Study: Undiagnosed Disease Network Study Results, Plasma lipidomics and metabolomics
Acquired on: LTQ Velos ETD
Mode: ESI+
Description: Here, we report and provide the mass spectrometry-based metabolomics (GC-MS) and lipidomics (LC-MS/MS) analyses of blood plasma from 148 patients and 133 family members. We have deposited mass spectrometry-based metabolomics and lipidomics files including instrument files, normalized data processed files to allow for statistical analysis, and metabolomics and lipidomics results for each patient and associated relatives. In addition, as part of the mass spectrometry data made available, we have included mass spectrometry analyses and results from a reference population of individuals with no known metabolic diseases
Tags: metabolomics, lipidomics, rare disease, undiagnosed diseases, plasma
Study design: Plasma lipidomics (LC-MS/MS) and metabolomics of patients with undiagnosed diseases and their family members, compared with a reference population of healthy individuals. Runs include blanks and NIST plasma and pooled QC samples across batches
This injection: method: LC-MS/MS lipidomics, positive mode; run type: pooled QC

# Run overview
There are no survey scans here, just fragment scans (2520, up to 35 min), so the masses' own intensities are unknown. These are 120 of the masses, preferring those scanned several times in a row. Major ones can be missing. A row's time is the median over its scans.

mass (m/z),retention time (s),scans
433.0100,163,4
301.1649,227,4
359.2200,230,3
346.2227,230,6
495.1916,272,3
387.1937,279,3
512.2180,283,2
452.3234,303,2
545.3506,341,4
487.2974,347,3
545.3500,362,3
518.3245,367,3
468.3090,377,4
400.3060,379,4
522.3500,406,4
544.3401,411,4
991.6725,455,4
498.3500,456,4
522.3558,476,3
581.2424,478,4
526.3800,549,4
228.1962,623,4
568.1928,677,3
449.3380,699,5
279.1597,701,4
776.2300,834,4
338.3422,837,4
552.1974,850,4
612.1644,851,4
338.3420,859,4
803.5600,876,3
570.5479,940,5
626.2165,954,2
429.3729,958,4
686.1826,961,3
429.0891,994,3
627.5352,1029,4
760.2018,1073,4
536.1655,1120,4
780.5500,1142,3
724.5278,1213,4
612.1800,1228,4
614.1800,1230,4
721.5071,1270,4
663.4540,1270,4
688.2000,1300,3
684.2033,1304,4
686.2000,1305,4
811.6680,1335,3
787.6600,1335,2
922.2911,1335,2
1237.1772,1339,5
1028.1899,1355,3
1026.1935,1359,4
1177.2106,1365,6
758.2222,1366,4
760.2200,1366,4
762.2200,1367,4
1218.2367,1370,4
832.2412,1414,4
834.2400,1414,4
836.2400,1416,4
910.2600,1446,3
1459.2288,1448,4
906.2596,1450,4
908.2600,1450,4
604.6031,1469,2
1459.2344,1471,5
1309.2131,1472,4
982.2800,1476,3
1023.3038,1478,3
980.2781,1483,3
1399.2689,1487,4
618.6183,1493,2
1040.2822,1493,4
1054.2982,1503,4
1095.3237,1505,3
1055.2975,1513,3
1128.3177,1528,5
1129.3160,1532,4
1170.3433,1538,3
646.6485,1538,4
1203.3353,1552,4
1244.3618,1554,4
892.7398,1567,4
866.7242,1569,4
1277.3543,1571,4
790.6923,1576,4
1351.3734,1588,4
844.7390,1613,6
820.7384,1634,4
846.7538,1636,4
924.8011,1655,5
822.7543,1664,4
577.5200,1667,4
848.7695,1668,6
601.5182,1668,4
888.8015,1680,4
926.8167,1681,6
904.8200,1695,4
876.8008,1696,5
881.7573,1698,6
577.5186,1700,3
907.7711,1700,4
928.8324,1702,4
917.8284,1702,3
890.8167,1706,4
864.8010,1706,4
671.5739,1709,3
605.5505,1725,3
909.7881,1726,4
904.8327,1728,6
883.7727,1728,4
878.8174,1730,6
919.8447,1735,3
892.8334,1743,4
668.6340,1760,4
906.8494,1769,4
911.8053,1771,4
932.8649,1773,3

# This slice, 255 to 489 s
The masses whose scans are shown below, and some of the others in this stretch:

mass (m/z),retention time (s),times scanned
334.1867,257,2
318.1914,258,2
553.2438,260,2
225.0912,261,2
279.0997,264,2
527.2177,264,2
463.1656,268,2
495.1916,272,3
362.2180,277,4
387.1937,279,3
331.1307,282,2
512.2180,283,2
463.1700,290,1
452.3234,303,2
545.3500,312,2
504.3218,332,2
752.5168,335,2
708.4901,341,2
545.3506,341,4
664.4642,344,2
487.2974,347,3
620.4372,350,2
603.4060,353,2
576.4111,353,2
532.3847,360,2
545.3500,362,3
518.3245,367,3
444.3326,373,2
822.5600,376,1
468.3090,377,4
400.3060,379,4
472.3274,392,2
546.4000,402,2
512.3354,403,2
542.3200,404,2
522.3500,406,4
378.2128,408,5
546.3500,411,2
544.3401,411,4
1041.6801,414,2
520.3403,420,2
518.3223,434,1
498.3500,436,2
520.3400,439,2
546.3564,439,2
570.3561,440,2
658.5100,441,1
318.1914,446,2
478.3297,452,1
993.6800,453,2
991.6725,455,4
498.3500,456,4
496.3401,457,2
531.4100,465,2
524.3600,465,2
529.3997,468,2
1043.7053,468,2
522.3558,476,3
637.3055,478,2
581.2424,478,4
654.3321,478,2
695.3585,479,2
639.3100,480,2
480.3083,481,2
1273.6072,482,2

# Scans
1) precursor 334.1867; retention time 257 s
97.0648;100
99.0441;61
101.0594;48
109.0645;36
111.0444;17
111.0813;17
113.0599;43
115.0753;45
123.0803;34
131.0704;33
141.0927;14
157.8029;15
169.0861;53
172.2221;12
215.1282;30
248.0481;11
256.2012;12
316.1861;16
C15H28NO7+; most likely C15H24O7 as [M+NH4]+. No structure assigned. This scan alone may not settle the call. (p = 0.75).
Assigned peaks: m/z 97.0648 C6H9O+; m/z 99.0441 C5H7O2+; m/z 101.0594 C5H9O2+; m/z 109.0645 C7H9O+; m/z 111.0444 C6H7O2+; m/z 111.0813 C7H11O+; m/z 113.0599 C6H9O2+; m/z 115.0753 C6H11O2+; m/z 123.0803 C8H11O+; m/z 131.0704 C6H11O3+; m/z 169.0861 C9H13O3+ (C6H15NO4 lost); m/z 215.1282 C11H19O4+ (C4H9NO3 lost)

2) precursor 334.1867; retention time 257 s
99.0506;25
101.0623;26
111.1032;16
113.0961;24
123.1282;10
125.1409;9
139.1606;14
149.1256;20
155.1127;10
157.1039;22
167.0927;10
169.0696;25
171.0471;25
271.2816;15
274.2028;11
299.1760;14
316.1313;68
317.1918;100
Ion formula C15H28NO7+; adduct and structure open. This scan alone may not settle the call. Much of the strong signal is not assigned to this ion.

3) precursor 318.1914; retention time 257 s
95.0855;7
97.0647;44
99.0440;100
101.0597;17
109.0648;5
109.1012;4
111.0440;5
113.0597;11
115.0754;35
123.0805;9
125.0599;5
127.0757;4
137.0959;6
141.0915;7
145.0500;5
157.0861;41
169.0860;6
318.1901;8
C15H28NO6+; most likely C15H24O6 as [M+NH4]+. No structure assigned. (p = 0.87).
Ranked candidates for C15H24O6 [M+NH4]+: CC=COC1C(C2COC(C)(C)O2)OC2OC(C)(C)OC21 (0.11); something else (0.89)
Assigned peaks: m/z 95.0855 C7H11+; m/z 97.0647 C6H9O+; m/z 99.0440 C5H7O2+; m/z 101.0597 C5H9O2+; m/z 109.0648 C7H9O+; m/z 111.0440 C6H7O2+; m/z 113.0597 C6H9O2+; m/z 115.0754 C6H11O2+; m/z 123.0805 C8H11O+ (C7H17NO5 lost); m/z 125.0599 C7H9O2+ (C8H19NO4 lost); m/z 137.0959 C9H13O+ (C6H15NO5 lost); m/z 141.0915 C8H13O2+ (C7H15NO4 lost); m/z 145.0500 C6H9O4+ (C9H19NO2 lost); m/z 157.0861 C8H13O3+ (C7H15NO3 lost); m/z 169.0860 C9H13O3+ (C6H15NO3 lost); m/z 318.1901 precursor

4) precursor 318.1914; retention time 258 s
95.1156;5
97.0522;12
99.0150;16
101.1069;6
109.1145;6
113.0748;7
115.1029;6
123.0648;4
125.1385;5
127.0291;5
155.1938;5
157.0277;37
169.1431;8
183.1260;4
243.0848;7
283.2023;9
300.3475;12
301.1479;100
Ion formula C15H28NO6+; adduct and structure open. This scan alone may not settle the call. Much of the strong signal is not assigned to this ion.

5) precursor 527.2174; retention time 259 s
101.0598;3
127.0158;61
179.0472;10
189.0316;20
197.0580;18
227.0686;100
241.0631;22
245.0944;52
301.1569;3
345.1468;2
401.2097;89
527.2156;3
C22H41O10P2+; most likely C22H40O10P2 as [M+H]+. No structure assigned. (p = 0.81).
Ranked candidates for C22H40O10P2 [M+H]+: COP(=O)(OC)OCC(CO)(CO)COP(=O)(OC)Oc1ccc(C(C)(C)C)cc1C(C)(C)C (in silico) (0.14); something else (0.86)
Assigned peaks: m/z 127.0158 C2H8O4P+; m/z 179.0472 C6H12O4P+; m/z 189.0316 C7H10O4P+; m/z 197.0580 C6H14O5P+; m/z 227.0686 C7H16O6P+; m/z 241.0631 C11H14O4P+; m/z 245.0944 C11H18O4P+; m/z 401.2097 C20H34O6P+ (C2H7O4P lost); m/z 527.2156 precursor

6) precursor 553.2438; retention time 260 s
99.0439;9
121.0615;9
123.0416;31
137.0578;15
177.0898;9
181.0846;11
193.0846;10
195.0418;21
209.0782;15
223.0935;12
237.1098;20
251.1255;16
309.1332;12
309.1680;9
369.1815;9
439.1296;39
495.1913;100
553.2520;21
Best ion formula, uncertain: C29H38NaO9+. This scan alone may not settle the call. (p = 0.72).
Assigned peaks: m/z 99.0439 C5H7O2+; m/z 123.0416 C5H8NaO2+; m/z 137.0578 C6H10NaO2+; m/z 177.0898 C9H14NaO2+; m/z 181.0846 C8H14NaO3+; m/z 193.0846 C9H14NaO3+; m/z 195.0418 C11H8NaO2+; m/z 209.0782 C9H14NaO4+; m/z 223.0935 C10H16NaO4+; m/z 237.1098 C11H18NaO4+; m/z 251.1255 C12H20NaO4+; m/z 309.1332 C16H21O6+; m/z 309.1680 C15H26NaO5+; m/z 369.1815 C24H26NaO2+ (C5H12O7 lost)

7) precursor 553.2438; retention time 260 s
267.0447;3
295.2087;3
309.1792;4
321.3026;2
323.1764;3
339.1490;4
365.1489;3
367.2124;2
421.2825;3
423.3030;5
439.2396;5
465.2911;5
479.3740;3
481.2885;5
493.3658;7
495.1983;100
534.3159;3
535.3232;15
Best ion formula, uncertain: C29H38NaO9+. This scan alone may not settle the call. (p = 0.75).
Assigned peaks: m/z 495.1983 C26H32NaO8+ (C3H6O lost)

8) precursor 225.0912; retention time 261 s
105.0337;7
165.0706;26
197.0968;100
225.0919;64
Tentatively methyl 2-hydroxy-2,2-diphenylacetate, COC(=O)C(O)(c1ccccc1)c1ccccc1 (C15H14O3, [M+H-H2O]+). (p = 0.69).
Ranked candidates for C15H14O3 [M+H-H2O]+: methyl 2-hydroxy-2,2-diphenylacetate, COC(=O)C(O)(c1ccccc1)c1ccccc1 (0.69); something else (0.31)
Assigned peaks: m/z 105.0337 C7H5O+ (C8H8O lost); m/z 165.0706 C13H9+ (C2H4O2 lost); m/z 197.0968 C14H13O+ (CO lost); m/z 225.0919 precursor

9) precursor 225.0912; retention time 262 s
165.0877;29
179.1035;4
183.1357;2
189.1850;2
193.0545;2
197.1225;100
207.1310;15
Ion formula C15H13O2+; adduct and structure open. This scan alone may not settle the call. Much of the strong signal is not assigned to this ion.

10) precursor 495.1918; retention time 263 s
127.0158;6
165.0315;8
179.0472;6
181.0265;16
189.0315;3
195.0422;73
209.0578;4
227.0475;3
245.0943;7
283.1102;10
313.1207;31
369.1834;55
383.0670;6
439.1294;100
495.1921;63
Mass differences fit C4H8 to 439.1294. Ranked ion formulas (unconfirmed): C21H37O9P2+, score 0.39. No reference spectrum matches.

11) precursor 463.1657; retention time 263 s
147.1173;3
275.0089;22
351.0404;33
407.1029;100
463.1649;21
Mass differences fit C4H8 to 407.1029. Ranked ion formulas (unconfirmed): C21H27N4O6S+, score 0.10. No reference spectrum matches.

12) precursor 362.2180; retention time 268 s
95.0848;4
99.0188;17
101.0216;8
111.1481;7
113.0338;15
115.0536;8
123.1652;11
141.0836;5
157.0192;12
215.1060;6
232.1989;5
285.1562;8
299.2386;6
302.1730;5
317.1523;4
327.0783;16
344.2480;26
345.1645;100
Ion formula C17H32NO7+; adduct and structure open. This scan alone may not settle the call. Much of the strong signal is not assigned to this ion.

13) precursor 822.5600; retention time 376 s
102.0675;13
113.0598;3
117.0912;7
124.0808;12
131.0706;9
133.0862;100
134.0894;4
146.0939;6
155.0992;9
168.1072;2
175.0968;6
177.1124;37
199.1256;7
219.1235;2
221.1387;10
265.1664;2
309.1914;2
Fragments with one fitting formula: 133.0862 C6H13O3+, 131.0706 C6H11O3+. No confident formula. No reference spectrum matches.

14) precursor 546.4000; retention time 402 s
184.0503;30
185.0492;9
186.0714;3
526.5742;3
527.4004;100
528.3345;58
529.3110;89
Ion formula C29H56NO8+; adduct and structure open. This scan alone may not settle the call. Much of the strong signal is not assigned to this ion.

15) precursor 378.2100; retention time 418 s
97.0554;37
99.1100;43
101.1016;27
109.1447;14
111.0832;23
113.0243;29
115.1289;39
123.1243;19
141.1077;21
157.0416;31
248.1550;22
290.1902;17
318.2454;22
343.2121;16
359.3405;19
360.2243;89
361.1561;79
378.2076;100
Fragments with one fitting formula: 113.0243 C5H5O3+. No confident formula. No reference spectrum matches.

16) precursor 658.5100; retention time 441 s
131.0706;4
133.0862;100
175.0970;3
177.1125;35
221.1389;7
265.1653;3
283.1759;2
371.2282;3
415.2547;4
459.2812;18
C33H72NO11+; most likely C33H68O11 as [M+NH4]+. No structure assigned. (p = 0.88).
Ranked candidates for C33H68O11 [M+NH4]+: CCCCCCCCCCCC(C)OCCOCCOCCOCCOCCOCCOCCOCCOCCOCCO (0.13); C13-Alcohol-10-ethoxylate, CCCCCCCCCCCCCOCCOCCOCCOCCOCCOCCOCCOCCOCCOCCO (0.11); something else (0.76)
Assigned peaks: m/z 133.0862 C6H13O3+; m/z 177.1125 C8H17O4+; m/z 221.1389 C10H21O5+; m/z 415.2547 C18H39O10+; m/z 459.2812 C20H43O11+ (C13H29N lost)

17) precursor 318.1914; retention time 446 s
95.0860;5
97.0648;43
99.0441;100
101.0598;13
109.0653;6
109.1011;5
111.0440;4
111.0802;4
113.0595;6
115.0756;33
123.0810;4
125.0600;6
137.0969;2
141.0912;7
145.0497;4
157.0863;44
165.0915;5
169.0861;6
C15H28NO6+; most likely C15H24O6 as [M+NH4]+. No structure assigned. (p = 0.88).
Ranked candidates for C15H24O6 [M+NH4]+: CC=COC1C(C2COC(C)(C)O2)OC2OC(C)(C)OC21 (0.11); something else (0.89)
Assigned peaks: m/z 95.0860 C7H11+; m/z 97.0648 C6H9O+; m/z 99.0441 C5H7O2+; m/z 101.0598 C5H9O2+; m/z 109.0653 C7H9O+; m/z 109.1011 C8H13+; m/z 111.0440 C6H7O2+; m/z 113.0595 C6H9O2+; m/z 115.0756 C6H11O2+; m/z 123.0810 C8H11O+ (C7H17NO5 lost); m/z 125.0600 C7H9O2+ (C8H19NO4 lost); m/z 141.0912 C8H13O2+ (C7H15NO4 lost); m/z 157.0863 C8H13O3+ (C7H15NO3 lost); m/z 165.0915 C10H13O2+; m/z 169.0861 C9H13O3+ (C6H15NO3 lost)

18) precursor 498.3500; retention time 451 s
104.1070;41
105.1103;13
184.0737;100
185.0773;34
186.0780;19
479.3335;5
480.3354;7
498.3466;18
Best ion formula, uncertain: C24H51NO7P+. What was isolated is the M+2 isotope of that ion. (p = 0.56)

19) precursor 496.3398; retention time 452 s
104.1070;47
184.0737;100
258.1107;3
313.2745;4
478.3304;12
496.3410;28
lysophosphatidylcholine; LPC 16:0; C24H50NO7P; [M+H]+.
Assigned peaks: m/z 104.1070 C5H14NO+; m/z 184.0737 C5H15NO4P+; m/z 478.3304 C24H49NO6P+ (H2O lost); m/z 496.3410 precursor

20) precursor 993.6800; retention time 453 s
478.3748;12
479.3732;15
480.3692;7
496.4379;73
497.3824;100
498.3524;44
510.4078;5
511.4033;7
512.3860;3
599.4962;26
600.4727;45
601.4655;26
Best ion formula, uncertain: C48H101N2O14P2+. What was isolated is the M+2 isotope of that ion. (p = 0.84)

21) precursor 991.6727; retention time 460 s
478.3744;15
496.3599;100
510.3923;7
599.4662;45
Elutes with scan 19, and together they fit one molecule, C24H50NO7P, as [M+H]+ there and [2M+H]+ here. The ion is then C48H101N2O14P2+.

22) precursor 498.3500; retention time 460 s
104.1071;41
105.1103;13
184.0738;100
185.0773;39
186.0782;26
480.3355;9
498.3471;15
Best ion formula, uncertain: C24H51NO7P+. What was isolated is the M+2 isotope of that ion. (p = 0.60)

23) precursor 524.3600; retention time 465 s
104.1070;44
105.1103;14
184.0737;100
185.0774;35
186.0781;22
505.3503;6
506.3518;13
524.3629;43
Best ion formula, uncertain: C26H53NO7P+. What was isolated is the M+2 isotope of that ion. (p = 0.79)

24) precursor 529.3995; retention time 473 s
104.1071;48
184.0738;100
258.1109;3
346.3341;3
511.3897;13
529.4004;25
Mass differences fit H2O to 511.3897. Fragments with one fitting formula: 104.1071 C5H14NO+. Ranked ion formulas (unconfirmed): C25H58N2O7P+, score 0.28. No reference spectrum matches.

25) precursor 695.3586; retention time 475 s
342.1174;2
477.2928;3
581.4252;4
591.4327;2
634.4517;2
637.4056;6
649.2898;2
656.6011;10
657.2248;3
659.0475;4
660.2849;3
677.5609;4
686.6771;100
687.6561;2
Best ion formula, uncertain: C35H57N2O8P2+. Another ion of the same compound would help confirm this. Much of the strong signal is not assigned to this ion.

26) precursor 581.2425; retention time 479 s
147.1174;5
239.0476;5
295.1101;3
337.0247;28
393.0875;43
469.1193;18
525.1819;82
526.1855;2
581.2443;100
Mass differences fit C4H8 to 525.1819. Fragments with one fitting formula: 147.1174 C11H15+. Ranked ion formulas (unconfirmed): C23H42NaO15+, score 0.11. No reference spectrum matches.

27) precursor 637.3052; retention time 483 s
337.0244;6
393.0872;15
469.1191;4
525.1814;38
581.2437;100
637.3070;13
Best ion formula, uncertain: C33H51O8P2+. Another ion of the same compound would help confirm this. (p = 0.69).
Assigned peaks: m/z 337.0244 C11H15O8P2+; m/z 393.0872 C15H23O8P2+; m/z 469.1191 C21H27O8P2+ (C12H24 lost); m/z 525.1814 C25H35O8P2+ (C8H16 lost); m/z 581.2437 C29H43O8P2+ (C4H8 lost); m/z 637.3070 precursor

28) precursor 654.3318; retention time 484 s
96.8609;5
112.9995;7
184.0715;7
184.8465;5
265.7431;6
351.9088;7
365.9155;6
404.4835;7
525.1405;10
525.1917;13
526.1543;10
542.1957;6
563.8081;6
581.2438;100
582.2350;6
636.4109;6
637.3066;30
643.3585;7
C33H54NO8P2+; most likely C33H50O8P2 as [M+NH4]+. No structure assigned. This scan alone may not settle the call. (p = 0.75).
Ranked candidates for C33H50O8P2 [M+NH4]+: CC(C)(C)c1ccc(OP2(=O)OCC3(CO2)COP(=O)(Oc2ccc(C(C)(C)C)cc2C(C)(C)C)OC3)c(C(C)(C)C)c1 (0.28); something else (0.72)
Assigned peaks: m/z 112.9995 CH6O4P+; m/z 581.2438 C29H43O8P2+ (C4H11N lost); m/z 637.3066 C33H51O8P2+ (NH3 lost)

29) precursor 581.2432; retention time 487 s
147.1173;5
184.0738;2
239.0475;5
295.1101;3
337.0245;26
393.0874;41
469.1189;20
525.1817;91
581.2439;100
Mass differences fit C4H8 to 525.1817. Fragments with one fitting formula: 147.1173 C11H15+. No confident formula. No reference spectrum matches.

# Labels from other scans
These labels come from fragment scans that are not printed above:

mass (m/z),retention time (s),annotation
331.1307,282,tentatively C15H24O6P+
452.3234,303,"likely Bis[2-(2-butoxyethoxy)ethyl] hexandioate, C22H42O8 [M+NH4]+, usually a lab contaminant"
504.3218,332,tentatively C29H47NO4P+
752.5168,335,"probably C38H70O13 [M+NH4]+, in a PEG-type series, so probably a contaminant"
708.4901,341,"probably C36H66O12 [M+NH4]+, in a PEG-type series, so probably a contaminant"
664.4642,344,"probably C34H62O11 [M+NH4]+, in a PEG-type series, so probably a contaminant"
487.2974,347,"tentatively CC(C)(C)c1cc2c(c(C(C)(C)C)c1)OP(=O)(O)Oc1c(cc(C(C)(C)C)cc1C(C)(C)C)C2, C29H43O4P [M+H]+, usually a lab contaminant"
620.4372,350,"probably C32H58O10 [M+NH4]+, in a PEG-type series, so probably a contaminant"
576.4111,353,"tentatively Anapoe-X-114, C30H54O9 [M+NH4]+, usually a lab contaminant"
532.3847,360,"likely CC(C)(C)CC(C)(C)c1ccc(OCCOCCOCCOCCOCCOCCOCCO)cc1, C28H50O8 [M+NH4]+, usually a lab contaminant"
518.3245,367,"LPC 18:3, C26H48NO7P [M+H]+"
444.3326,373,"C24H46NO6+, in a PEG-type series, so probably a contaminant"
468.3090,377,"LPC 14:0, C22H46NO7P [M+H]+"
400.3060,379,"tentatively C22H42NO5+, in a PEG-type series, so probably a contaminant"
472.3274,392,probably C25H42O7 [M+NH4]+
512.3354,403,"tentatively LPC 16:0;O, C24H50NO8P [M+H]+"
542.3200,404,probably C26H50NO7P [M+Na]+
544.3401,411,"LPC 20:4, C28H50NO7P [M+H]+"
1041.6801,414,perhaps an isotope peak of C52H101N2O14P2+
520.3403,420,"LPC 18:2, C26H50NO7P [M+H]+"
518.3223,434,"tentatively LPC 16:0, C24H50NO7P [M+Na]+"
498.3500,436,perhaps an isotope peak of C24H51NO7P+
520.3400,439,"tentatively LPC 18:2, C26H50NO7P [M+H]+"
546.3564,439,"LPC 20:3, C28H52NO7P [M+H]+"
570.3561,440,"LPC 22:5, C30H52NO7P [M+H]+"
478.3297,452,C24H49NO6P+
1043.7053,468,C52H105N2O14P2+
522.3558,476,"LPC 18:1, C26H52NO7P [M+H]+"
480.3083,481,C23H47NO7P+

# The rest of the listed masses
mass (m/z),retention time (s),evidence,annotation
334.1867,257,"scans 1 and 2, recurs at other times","probably C15H24O7 [M+NH4]+ (perhaps background, or a peak's tail)"
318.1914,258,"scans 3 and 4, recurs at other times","probably C15H24O6 [M+NH4]+ (perhaps background, or a peak's tail)"
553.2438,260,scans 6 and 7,tentatively C29H38NaO9+
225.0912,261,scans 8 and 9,"tentatively methyl 2-hydroxy-2,2-diphenylacetate, C15H14O3 [M+H-H2O]+"
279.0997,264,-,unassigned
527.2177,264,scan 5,probably C22H40O10P2 [M+H]+
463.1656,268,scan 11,unassigned
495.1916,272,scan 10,unassigned
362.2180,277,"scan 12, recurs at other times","probably C17H32NO7+ (the spectrum may be mixed) (perhaps background, or a peak's tail)"
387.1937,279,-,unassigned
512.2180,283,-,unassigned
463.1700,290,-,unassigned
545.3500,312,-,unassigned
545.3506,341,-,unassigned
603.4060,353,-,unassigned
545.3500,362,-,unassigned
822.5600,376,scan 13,unassigned
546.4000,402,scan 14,probably C29H56NO8+ (the spectrum may be mixed)
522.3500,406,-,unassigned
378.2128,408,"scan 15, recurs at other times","unassigned (perhaps background, or a peak's tail)"
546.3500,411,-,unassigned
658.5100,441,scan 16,probably C33H68O11 [M+NH4]+
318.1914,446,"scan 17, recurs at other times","probably C15H24O6 [M+NH4]+ (perhaps background, or a peak's tail)"
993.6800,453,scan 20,perhaps an isotope peak of C48H101N2O14P2+
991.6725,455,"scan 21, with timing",probably [2M+H]+ of the molecule that gives 496.3401 (LPC 16:0)
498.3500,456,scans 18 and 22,perhaps an isotope peak of C24H51NO7P+
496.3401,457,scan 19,"LPC 16:0, C24H50NO7P [M+H]+"
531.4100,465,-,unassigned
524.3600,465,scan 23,perhaps an isotope peak of C26H53NO7P+
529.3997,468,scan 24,unassigned
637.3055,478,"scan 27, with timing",probably [M+H]+ of the molecule that gives 654.3321 (C33H50O8P2)
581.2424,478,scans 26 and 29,unassigned
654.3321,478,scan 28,probably C33H50O8P2 [M+NH4]+
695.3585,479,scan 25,tentatively C35H57N2O8P2+ (the spectrum may be mixed)
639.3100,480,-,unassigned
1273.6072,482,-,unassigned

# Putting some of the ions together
- At 457 s, 2 masses probably come from one molecule, LPC 16:0 (C24H50NO7P): 496.3401 [M+H]+ and 991.6725 [2M+H]+.
- At 478 s, 2 masses probably come from one molecule, C33H50O8P2: 654.3321 [M+NH4]+ and 637.3055 [M+H]+.